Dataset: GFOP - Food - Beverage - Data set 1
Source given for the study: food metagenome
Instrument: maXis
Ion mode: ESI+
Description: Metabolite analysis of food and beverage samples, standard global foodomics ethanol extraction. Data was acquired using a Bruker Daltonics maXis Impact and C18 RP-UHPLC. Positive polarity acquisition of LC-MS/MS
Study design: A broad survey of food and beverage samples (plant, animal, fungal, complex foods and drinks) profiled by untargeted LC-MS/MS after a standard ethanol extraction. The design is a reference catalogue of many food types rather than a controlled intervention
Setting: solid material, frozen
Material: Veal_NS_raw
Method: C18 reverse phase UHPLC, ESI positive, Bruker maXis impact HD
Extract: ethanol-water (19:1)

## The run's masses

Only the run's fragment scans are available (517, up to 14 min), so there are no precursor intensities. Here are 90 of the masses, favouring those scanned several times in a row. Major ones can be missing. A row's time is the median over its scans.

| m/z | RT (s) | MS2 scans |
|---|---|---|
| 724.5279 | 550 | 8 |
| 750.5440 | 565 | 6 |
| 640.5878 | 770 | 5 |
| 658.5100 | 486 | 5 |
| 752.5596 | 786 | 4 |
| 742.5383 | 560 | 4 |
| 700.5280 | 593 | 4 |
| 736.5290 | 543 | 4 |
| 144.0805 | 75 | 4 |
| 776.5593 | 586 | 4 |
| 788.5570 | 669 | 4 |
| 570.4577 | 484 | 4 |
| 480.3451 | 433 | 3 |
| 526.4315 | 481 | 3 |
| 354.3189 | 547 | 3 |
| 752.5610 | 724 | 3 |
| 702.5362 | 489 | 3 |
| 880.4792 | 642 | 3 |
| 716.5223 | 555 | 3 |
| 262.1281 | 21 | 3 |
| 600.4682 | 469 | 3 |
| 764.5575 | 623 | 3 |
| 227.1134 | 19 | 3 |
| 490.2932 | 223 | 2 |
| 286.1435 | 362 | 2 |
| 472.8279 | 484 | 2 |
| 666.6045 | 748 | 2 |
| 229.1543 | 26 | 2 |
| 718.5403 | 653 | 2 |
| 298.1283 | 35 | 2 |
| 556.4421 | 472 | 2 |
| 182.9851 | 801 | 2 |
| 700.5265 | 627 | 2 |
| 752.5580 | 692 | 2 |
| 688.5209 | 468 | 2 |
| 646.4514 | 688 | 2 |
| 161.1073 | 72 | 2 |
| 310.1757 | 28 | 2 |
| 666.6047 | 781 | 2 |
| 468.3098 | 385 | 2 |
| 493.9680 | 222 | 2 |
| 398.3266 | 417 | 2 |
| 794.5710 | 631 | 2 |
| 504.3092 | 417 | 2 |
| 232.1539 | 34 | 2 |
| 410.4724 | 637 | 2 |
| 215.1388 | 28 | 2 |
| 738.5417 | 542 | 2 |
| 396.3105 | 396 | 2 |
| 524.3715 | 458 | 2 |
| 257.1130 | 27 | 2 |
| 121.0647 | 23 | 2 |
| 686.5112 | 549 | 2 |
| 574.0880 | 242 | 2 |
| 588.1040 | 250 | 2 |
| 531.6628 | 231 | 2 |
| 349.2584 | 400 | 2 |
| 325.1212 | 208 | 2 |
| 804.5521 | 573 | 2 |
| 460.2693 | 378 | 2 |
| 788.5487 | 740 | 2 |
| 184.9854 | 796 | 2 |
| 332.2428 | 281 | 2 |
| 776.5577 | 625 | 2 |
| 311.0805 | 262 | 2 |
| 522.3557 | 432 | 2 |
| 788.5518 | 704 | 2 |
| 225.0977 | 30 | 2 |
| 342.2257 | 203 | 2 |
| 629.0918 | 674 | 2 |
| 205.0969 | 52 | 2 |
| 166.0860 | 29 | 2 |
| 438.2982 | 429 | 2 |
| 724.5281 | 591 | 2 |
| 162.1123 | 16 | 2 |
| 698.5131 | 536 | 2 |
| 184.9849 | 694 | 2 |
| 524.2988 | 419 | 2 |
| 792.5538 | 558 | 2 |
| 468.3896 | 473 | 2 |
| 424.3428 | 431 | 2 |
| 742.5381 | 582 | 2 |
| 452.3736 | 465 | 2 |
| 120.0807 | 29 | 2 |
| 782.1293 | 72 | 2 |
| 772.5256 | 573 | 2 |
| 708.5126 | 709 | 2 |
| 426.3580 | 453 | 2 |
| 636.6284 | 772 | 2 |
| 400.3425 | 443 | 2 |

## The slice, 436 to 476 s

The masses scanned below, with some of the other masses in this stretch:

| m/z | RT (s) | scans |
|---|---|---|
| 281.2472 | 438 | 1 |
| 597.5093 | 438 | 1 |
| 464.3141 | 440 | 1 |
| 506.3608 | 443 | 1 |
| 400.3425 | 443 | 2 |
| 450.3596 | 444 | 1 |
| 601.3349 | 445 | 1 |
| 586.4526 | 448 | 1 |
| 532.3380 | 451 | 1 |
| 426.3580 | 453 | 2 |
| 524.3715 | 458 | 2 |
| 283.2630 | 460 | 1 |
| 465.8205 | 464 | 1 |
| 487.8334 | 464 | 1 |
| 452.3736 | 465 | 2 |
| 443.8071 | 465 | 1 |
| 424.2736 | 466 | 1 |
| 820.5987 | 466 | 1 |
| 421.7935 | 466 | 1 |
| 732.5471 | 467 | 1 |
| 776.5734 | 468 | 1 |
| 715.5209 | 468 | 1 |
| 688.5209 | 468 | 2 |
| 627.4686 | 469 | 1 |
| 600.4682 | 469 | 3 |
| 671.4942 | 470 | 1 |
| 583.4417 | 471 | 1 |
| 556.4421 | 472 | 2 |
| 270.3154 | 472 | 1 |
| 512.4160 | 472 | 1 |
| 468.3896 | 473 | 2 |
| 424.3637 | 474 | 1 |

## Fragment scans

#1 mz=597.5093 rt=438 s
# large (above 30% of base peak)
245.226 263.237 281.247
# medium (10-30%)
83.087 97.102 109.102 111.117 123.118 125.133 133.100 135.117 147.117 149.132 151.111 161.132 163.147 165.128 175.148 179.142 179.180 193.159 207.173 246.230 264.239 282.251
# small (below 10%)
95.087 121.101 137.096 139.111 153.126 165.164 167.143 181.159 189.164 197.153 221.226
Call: The ion is C36H69O6+.
Peak formulas, by exact mass: 97.102 = C7H13+ | 109.102 = C8H13+ | 111.117 = C8H15+ | 121.101 = C9H13+ | 123.118 = C9H15+ | 125.133 = C9H17+ | 135.117 = C10H15+ | 137.096 = C9H13O+ | 139.111 = C9H15O+ | 147.117 = C11H15+ | 149.132 = C11H17+ | 151.111 = C10H15O+ | 153.126 = C10H17O+ | 161.132 = C12H17+ | 163.147 = C12H19+ | 165.128 = C11H17O+ | 165.164 = C12H21+ | 167.143 = C11H19O+ | 175.148 = C13H19+ | 179.142 = C12H19O+ | 179.180 = C13H23+ | 181.159 = C12H21O+ | 189.164 = C14H21+ | 193.159 = C13H21O+ | 197.153 = C12H21O2+ | 207.173 = C14H23O+ | 221.226 = C16H29+ | 245.226 = C18H29+ | 263.237 = C18H31O+ | 281.247 = C18H33O2+

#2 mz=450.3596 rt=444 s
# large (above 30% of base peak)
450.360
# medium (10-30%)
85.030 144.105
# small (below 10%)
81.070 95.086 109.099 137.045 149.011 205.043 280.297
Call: The ion is C27H48NO4+. This scan alone may not settle the call.

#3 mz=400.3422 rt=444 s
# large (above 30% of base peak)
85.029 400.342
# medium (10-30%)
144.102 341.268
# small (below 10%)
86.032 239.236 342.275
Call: The ion is C23H46NO4+. Likely class: Fatty Acyls.
Peak formulas, by exact mass: 85.029 = C4H5O2+ | 144.102 = C7H14NO2+ | 239.236 = C16H31O+ | 341.268 = C20H37O4+ | 400.342 = precursor

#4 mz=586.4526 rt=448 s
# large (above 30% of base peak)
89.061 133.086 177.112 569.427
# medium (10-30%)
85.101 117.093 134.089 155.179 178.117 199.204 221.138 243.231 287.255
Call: Tentatively CCCCCCCCCCCOCCOCCOCCOCCOCCOCCOCCOCCOCCO or a related isomer (C29H60O10, [M+NH4]+). Likely class: Organooxygen compounds.
Peak formulas, by exact mass: 85.101 = C6H13+ | 133.086 = C6H13O3+ | 155.179 = C11H23+ | 177.112 = C8H17O4+ | 221.138 = C10H21O5+ | 243.231 = C15H31O2+ | 569.427 = C29H61O10+

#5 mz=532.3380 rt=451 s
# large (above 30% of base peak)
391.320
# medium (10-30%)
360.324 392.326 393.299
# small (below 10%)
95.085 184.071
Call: The ion is C27H51NO7P+. Likely class: Glycerophospholipids.
Peak formulas, by exact mass: 95.085 = C7H11+ | 391.320 = C25H43O3+ | 393.299 = C24H41O4+

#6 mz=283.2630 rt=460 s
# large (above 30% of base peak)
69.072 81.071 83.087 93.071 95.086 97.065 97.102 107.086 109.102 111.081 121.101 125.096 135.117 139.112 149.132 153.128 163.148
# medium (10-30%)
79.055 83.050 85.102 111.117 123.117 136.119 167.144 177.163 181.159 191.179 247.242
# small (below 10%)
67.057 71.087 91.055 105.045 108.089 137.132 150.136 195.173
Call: The ion is C18H35O2+. Likely class: Fatty Acyls.
Peak formulas, by exact mass: 81.071 = C6H9+ | 85.102 = C6H13+ | 91.055 = C7H7+ | 93.071 = C7H9+ | 95.086 = C7H11+ | 97.065 = C6H9O+ | 97.102 = C7H13+ | 107.086 = C8H11+ | 109.102 = C8H13+ | 111.081 = C7H11O+ | 111.117 = C8H15+ | 121.101 = C9H13+ | 123.117 = C9H15+ | 125.096 = C8H13O+ | 135.117 = C10H15+ | 137.132 = C10H17+ | 139.112 = C9H15O+ | 149.132 = C11H17+ | 153.128 = C10H17O+ | 167.144 = C11H19O+ | 181.159 = C12H21O+ | 247.242 = C18H31+

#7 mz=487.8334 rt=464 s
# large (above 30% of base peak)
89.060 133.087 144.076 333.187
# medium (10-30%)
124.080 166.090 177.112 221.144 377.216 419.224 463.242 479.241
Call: Small ions: 144.076 C5H10N3O2+, 89.060 C4H9O2+. Often a marker: 89.060 (polyethylene glycol unit); isomers are possible. Formula: undetermined. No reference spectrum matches.

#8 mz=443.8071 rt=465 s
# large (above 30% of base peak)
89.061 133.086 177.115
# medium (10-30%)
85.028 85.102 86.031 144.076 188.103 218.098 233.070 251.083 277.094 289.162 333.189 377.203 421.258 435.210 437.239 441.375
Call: Small ions: 144.076 C5H10N3O2+, 89.061 C4H9O2+, 85.028 C4H5O2+. Often a marker: 89.061 (polyethylene glycol unit); isomers are possible. Formula: undetermined. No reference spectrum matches.

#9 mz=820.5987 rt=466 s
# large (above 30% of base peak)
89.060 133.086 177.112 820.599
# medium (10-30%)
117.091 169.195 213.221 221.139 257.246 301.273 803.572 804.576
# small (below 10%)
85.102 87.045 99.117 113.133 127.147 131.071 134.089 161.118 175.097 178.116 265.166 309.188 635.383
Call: Ion C40H86NO15+, likely [M+NH4]+ of C40H82O15; structure open. Likely class: Organooxygen compounds.
Possible structures for C40H82O15 [M+NH4]+ (probability): CCCCCCCCCCCCOCCOCCOCCOCCOCCOCCOCCOCCOCCOCCOCCOCCOCCOCCO (44%) | not listed (56%)
Peak formulas, by exact mass: 85.102 = C6H13+ | 87.045 = C4H7O2+ | 89.060 = C4H9O2+ | 99.117 = C7H15+ | 113.133 = C8H17+ | 117.091 = C6H13O2+ | 127.147 = C9H19+ | 131.071 = C6H11O3+ | 133.086 = C6H13O3+ | 169.195 = C12H25+ | 175.097 = C8H15O4+ | 177.112 = C8H17O4+ | 213.221 = C14H29O+ | 221.139 = C10H21O5+ | 257.246 = C16H33O2+ | 265.166 = C12H25O6+ | 301.273 = C18H37O3+ | 635.383 = C28H59O15+ | 803.572 = C40H83O15+ | 820.599 = precursor

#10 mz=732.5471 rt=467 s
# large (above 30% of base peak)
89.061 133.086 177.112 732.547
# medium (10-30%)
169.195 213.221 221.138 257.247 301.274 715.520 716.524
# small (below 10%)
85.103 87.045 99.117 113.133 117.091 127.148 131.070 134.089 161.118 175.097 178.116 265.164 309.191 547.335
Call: Tentatively CCCCCCCCCCCCOCCOCCOCCOCCOCCOCCOCCOCCOCCOCCOCCOCCO or a related isomer (C36H74O13, [M+NH4]+).
Possible structures for C36H74O13 [M+NH4]+ (probability): CCCCCCCCCCCCOCCOCCOCCOCCOCCOCCOCCOCCOCCOCCOCCOCCO (42%) | not listed (58%)
Peak formulas, by exact mass: 89.061 = C4H9O2+ | 99.117 = C7H15+ | 113.133 = C8H17+ | 117.091 = C6H13O2+ | 127.148 = C9H19+ | 131.070 = C6H11O3+ | 133.086 = C6H13O3+ | 161.118 = C8H17O3+ | 169.195 = C12H25+ | 175.097 = C8H15O4+ | 177.112 = C8H17O4+ | 213.221 = C14H29O+ | 221.138 = C10H21O5+ | 257.247 = C16H33O2+ | 265.164 = C12H25O6+ | 301.274 = C18H37O3+ | 309.191 = C14H29O7+ | 547.335 = C24H51O13+ | 715.520 = C36H75O13+ | 732.547 = precursor

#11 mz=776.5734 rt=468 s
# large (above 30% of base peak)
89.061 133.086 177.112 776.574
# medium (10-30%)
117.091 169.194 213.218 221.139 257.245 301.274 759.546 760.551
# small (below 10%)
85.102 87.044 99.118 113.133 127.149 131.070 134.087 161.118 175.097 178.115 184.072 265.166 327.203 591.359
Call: Tentatively CCCCCCCCCCCCOCCOCCOCCOCCOCCOCCOCCOCCOCCOCCOCCOCCOCCO or a related isomer (C38H78O14, [M+NH4]+). Likely class: Organooxygen compounds.
Possible structures for C38H78O14 [M+NH4]+ (probability): CCCCCCCCCCCCOCCOCCOCCOCCOCCOCCOCCOCCOCCOCCOCCOCCOCCO (37%) | not listed (63%)
Peak formulas, by exact mass: 85.102 = C6H13+ | 87.044 = C4H7O2+ | 89.061 = C4H9O2+ | 113.133 = C8H17+ | 117.091 = C6H13O2+ | 127.149 = C9H19+ | 131.070 = C6H11O3+ | 133.086 = C6H13O3+ | 169.194 = C12H25+ | 175.097 = C8H15O4+ | 177.112 = C8H17O4+ | 221.139 = C10H21O5+ | 265.166 = C12H25O6+ | 301.274 = C18H37O3+ | 327.203 = C14H31O8+ | 591.359 = C26H55O14+ | 759.546 = C38H79O14+ | 776.574 = precursor

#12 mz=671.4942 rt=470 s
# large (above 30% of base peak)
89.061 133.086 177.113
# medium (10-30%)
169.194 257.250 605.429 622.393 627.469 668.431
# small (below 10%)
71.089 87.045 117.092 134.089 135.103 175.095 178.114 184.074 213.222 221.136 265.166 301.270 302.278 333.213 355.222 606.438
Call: Tentatively CCCCCCCCCCCCOCCOCCOCCOCCOCCOCCOCCOCCOCCOCCOCCO or a related isomer (C34H70O12, [M+H]+). Likely class: Organooxygen compounds.
Peak formulas, by exact mass: 87.045 = C4H7O2+ | 117.092 = C6H13O2+ | 133.086 = C6H13O3+ | 177.113 = C8H17O4+ | 213.222 = C14H29O+ | 265.166 = C12H25O6+ | 605.429 = C32H61O10+ | 627.469 = C32H67O11+

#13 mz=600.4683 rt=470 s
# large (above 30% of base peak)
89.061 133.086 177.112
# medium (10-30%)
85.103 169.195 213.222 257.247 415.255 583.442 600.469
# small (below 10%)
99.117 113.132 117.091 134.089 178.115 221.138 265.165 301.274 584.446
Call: [M+NH4]+ of Polidocanol (C30H62O10); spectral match. CCCCCCCCCCCCOCCOCCOCCOCCOCCOCCOCCOCCOCCO Branching and double-bond position are not determined by this spectrum.
Peak formulas, by exact mass: 99.117 = C7H15+ | 113.132 = C8H17+ | 117.091 = C6H13O2+ | 133.086 = C6H13O3+ | 169.195 = C12H25+ | 177.112 = C8H17O4+ | 213.222 = C14H29O+ | 221.138 = C10H21O5+ | 257.247 = C16H33O2+ | 265.165 = C12H25O6+ | 301.274 = C18H37O3+ | 415.255 = C18H39O10+ | 583.442 = C30H63O10+ | 600.469 = precursor

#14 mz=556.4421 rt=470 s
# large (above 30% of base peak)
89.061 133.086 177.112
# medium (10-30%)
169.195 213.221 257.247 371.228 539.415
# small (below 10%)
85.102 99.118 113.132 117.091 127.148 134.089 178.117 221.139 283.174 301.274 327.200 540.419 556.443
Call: Tentatively Octaethylene glycol monododecyl ether, CCCCCCCCCCCCOCCOCCOCCOCCOCCOCCOCCOCCO or a related isomer (C28H58O9, [M+NH4]+).
Peak formulas, by exact mass: 85.102 = C6H13+ | 89.061 = C4H9O2+ | 99.118 = C7H15+ | 113.132 = C8H17+ | 117.091 = C6H13O2+ | 127.148 = C9H19+ | 133.086 = C6H13O3+ | 169.195 = C12H25+ | 177.112 = C8H17O4+ | 213.221 = C14H29O+ | 221.139 = C10H21O5+ | 257.247 = C16H33O2+ | 283.174 = C12H27O7+ | 301.274 = C18H37O3+ | 327.200 = C14H31O8+ | 371.228 = C16H35O9+ | 539.415 = C28H59O9+ | 556.443 = precursor

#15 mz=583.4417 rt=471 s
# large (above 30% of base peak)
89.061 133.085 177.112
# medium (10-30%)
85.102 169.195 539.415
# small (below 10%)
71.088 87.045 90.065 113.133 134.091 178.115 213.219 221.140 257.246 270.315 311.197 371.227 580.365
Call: Appears at about the same time as scan 13, and together they fit one molecule, C30H62O10, as [M+NH4]+ there and [M+H]+ here. Tentatively Polidocanol, CCCCCCCCCCCCOCCOCCOCCOCCOCCOCCOCCOCCOCCO or a related isomer (C30H62O10, [M+H]+). Likely class: Organooxygen compounds.
Peak formulas, by exact mass: 87.045 = C4H7O2+ | 89.061 = C4H9O2+ | 113.133 = C8H17+ | 133.085 = C6H13O3+ | 169.195 = C12H25+ | 177.112 = C8H17O4+ | 221.140 = C10H21O5+ | 257.246 = C16H33O2+ | 371.227 = C16H35O9+ | 539.415 = C28H59O9+

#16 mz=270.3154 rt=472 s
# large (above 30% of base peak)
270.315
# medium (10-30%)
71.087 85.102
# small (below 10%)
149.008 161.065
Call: The ion is C18H40N+.

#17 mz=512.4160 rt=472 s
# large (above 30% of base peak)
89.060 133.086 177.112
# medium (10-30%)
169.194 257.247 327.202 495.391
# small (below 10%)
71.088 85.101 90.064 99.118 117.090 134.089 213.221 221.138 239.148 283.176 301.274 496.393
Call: Tentatively Dodecylheptaglycol, CCCCCCCCCCCCOCCOCCOCCOCCOCCOCCOCCO or a related isomer (C26H54O8, [M+NH4]+). Likely class: Organooxygen compounds.
Peak formulas, by exact mass: 85.101 = C6H13+ | 89.060 = C4H9O2+ | 117.090 = C6H13O2+ | 133.086 = C6H13O3+ | 177.112 = C8H17O4+ | 213.221 = C14H29O+ | 221.138 = C10H21O5+ | 239.148 = C10H23O6+ | 257.247 = C16H33O2+ | 283.176 = C12H27O7+ | 327.202 = C14H31O8+ | 495.391 = C26H55O8+

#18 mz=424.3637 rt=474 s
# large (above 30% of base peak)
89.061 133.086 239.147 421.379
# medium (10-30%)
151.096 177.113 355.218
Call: Best ion formula, uncertain: C22H50NO6+. This spectrum alone may not be enough to confirm it.
Possible structures for C22H46O6 [M+NH4]+ (probability): Laureth-5, CCCCCCCCCCCCOCCOCCOCCOCCOCCO (15%) | CCCCCCCCCCC(C)OCCOCCOCCOCCOCCO (13%) | CCCCCCCCCC(CC)OCCOCCOCCOCCOCCO (6%) | not listed (66%)
Peak formulas, by exact mass: 151.096 = C6H15O4+

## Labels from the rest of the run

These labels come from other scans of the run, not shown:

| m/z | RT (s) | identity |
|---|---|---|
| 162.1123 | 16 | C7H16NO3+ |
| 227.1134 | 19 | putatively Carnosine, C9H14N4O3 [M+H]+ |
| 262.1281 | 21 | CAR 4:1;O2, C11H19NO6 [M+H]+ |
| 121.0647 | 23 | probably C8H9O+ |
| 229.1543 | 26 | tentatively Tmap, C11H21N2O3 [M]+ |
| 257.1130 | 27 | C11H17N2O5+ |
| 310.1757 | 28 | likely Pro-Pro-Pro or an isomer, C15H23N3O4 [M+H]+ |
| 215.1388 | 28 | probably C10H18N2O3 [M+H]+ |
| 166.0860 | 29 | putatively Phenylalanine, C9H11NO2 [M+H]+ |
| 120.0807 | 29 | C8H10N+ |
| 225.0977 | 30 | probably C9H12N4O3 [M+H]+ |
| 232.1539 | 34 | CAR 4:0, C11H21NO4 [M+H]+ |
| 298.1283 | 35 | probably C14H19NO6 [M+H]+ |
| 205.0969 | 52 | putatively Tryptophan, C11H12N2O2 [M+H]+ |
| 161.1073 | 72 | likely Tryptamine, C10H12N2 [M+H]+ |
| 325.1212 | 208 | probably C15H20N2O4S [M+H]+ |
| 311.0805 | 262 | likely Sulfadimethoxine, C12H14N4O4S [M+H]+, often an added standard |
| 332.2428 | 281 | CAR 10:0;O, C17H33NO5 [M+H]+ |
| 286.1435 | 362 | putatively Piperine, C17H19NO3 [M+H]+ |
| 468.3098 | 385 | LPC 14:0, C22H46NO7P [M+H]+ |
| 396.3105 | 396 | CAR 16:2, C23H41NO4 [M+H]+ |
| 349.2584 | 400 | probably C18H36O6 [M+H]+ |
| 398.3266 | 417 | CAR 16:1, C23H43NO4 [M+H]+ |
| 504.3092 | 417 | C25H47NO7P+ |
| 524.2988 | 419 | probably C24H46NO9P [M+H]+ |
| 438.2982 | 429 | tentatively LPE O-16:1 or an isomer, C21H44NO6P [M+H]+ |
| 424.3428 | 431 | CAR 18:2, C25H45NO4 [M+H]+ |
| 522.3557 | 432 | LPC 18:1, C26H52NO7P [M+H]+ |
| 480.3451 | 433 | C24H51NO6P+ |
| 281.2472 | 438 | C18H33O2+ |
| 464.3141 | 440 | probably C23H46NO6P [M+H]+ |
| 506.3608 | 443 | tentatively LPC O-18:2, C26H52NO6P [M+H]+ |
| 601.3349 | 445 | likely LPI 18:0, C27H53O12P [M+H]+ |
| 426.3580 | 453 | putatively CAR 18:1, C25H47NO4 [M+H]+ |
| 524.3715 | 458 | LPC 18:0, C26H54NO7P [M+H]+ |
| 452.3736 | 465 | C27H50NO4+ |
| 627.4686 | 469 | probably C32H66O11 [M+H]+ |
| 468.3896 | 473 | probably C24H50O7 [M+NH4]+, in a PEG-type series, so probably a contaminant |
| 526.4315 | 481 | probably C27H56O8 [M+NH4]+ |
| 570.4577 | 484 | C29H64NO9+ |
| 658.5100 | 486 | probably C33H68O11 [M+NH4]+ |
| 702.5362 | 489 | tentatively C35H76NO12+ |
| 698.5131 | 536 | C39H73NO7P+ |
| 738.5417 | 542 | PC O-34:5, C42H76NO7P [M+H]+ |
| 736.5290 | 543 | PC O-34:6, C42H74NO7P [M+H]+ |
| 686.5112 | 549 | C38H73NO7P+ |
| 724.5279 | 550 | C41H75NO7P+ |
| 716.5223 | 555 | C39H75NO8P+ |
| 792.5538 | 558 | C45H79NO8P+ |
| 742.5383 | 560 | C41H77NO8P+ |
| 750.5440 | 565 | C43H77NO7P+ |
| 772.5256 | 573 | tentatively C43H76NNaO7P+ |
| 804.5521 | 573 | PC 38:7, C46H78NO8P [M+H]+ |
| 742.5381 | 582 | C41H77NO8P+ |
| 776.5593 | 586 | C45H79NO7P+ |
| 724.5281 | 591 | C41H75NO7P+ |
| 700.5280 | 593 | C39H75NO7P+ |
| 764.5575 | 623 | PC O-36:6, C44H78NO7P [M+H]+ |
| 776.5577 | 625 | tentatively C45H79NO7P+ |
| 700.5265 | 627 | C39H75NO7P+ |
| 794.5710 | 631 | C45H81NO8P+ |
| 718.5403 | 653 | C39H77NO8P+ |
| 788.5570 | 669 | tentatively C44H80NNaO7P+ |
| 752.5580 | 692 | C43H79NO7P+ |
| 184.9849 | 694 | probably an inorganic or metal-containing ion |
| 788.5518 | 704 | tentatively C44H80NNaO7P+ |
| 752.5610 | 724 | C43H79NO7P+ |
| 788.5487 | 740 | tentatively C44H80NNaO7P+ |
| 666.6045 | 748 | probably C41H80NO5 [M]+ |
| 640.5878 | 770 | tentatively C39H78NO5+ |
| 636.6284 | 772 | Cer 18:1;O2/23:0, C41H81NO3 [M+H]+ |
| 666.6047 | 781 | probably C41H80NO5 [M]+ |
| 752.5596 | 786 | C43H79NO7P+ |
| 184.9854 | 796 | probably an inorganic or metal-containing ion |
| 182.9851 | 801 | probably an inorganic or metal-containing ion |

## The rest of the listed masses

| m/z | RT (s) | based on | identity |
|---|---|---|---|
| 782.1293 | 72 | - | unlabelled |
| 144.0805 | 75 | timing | probably [M+H-NH3]+ of the molecule that gives 161.1073 (likely Tryptamine) |
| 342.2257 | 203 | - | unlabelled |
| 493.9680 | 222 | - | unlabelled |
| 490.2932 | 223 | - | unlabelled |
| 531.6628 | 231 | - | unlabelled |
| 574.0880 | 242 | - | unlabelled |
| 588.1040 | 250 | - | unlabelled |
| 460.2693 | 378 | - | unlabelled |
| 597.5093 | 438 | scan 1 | C36H69O6+ |
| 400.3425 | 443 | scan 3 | C23H46NO4+ |
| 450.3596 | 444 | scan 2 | probably C27H48NO4+ |
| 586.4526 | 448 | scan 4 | tentatively CCCCCCCCCCCOCCOCCOCCOCCOCCOCCOCCOCCOCCO or an isomer, C29H60O10 [M+NH4]+, usually a lab contaminant |
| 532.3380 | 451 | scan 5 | C27H51NO7P+ |
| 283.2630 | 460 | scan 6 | C18H35O2+ |
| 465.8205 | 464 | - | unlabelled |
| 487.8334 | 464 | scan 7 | unlabelled |
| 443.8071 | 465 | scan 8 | unlabelled |
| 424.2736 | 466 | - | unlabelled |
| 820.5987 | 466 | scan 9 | probably C40H82O15 [M+NH4]+ |
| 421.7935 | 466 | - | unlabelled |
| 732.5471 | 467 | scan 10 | tentatively CCCCCCCCCCCCOCCOCCOCCOCCOCCOCCOCCOCCOCCOCCOCCOCCO or an isomer, C36H74O13 [M+NH4]+, usually a lab contaminant |
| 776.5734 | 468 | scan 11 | tentatively CCCCCCCCCCCCOCCOCCOCCOCCOCCOCCOCCOCCOCCOCCOCCOCCOCCO or an isomer, C38H78O14 [M+NH4]+, usually a lab contaminant |
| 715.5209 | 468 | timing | probably [M+H]+ of the molecule that gives 732.5471 (C36H74O13), usually a lab contaminant |
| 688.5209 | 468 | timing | probably [M+NH4]+ of the molecule that gives 671.4942 (C34H70O12), usually a lab contaminant |
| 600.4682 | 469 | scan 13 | putatively Polidocanol or an isomer, C30H62O10 [M+NH4]+, usually a lab contaminant |
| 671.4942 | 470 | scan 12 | tentatively CCCCCCCCCCCCOCCOCCOCCOCCOCCOCCOCCOCCOCCOCCOCCO or an isomer, C34H70O12 [M+H]+, usually a lab contaminant |
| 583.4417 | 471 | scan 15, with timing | probably [M+H]+ of the molecule that gives 600.4682 (putatively Polidocanol or an isomer), usually a lab contaminant |
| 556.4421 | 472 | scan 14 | tentatively Octaethylene glycol monododecyl ether or an isomer, C28H58O9 [M+NH4]+, usually a lab contaminant |
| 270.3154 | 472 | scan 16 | probably C18H40N+ |
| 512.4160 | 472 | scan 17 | tentatively Dodecylheptaglycol or an isomer, C26H54O8 [M+NH4]+, usually a lab contaminant |
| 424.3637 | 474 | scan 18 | tentatively C22H50NO6+, in a PEG-type series, so probably a contaminant |
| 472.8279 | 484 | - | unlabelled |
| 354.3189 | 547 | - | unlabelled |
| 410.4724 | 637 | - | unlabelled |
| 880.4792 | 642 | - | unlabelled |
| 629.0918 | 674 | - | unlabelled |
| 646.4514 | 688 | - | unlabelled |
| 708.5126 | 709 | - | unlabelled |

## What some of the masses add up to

- At 72 s, 2 masses probably come from one molecule, likely Tryptamine (C10H12N2): 161.1073 [M+H]+ and 144.0805 [M+H-NH3]+.
- At 467 s, 2 masses probably come from one molecule, tentatively CCCCCCCCCCCCOCCOCCOCCOCCOCCOCCOCCOCCOCCOCCOCCOCCO or an isomer (C36H74O13), usually a lab contaminant: 732.5471 [M+NH4]+ and 715.5209 [M+H]+.
- At 469 s, 2 masses probably come from one molecule, putatively Polidocanol or an isomer (C30H62O10), usually a lab contaminant: 600.4682 [M+NH4]+ and 583.4417 [M+H]+.
- At 470 s, 2 masses probably come from one molecule, tentatively CCCCCCCCCCCCOCCOCCOCCOCCOCCOCCOCCOCCOCCOCCOCCO or an isomer (C34H70O12), usually a lab contaminant: 671.4942 [M+H]+ and 688.5209 [M+NH4]+.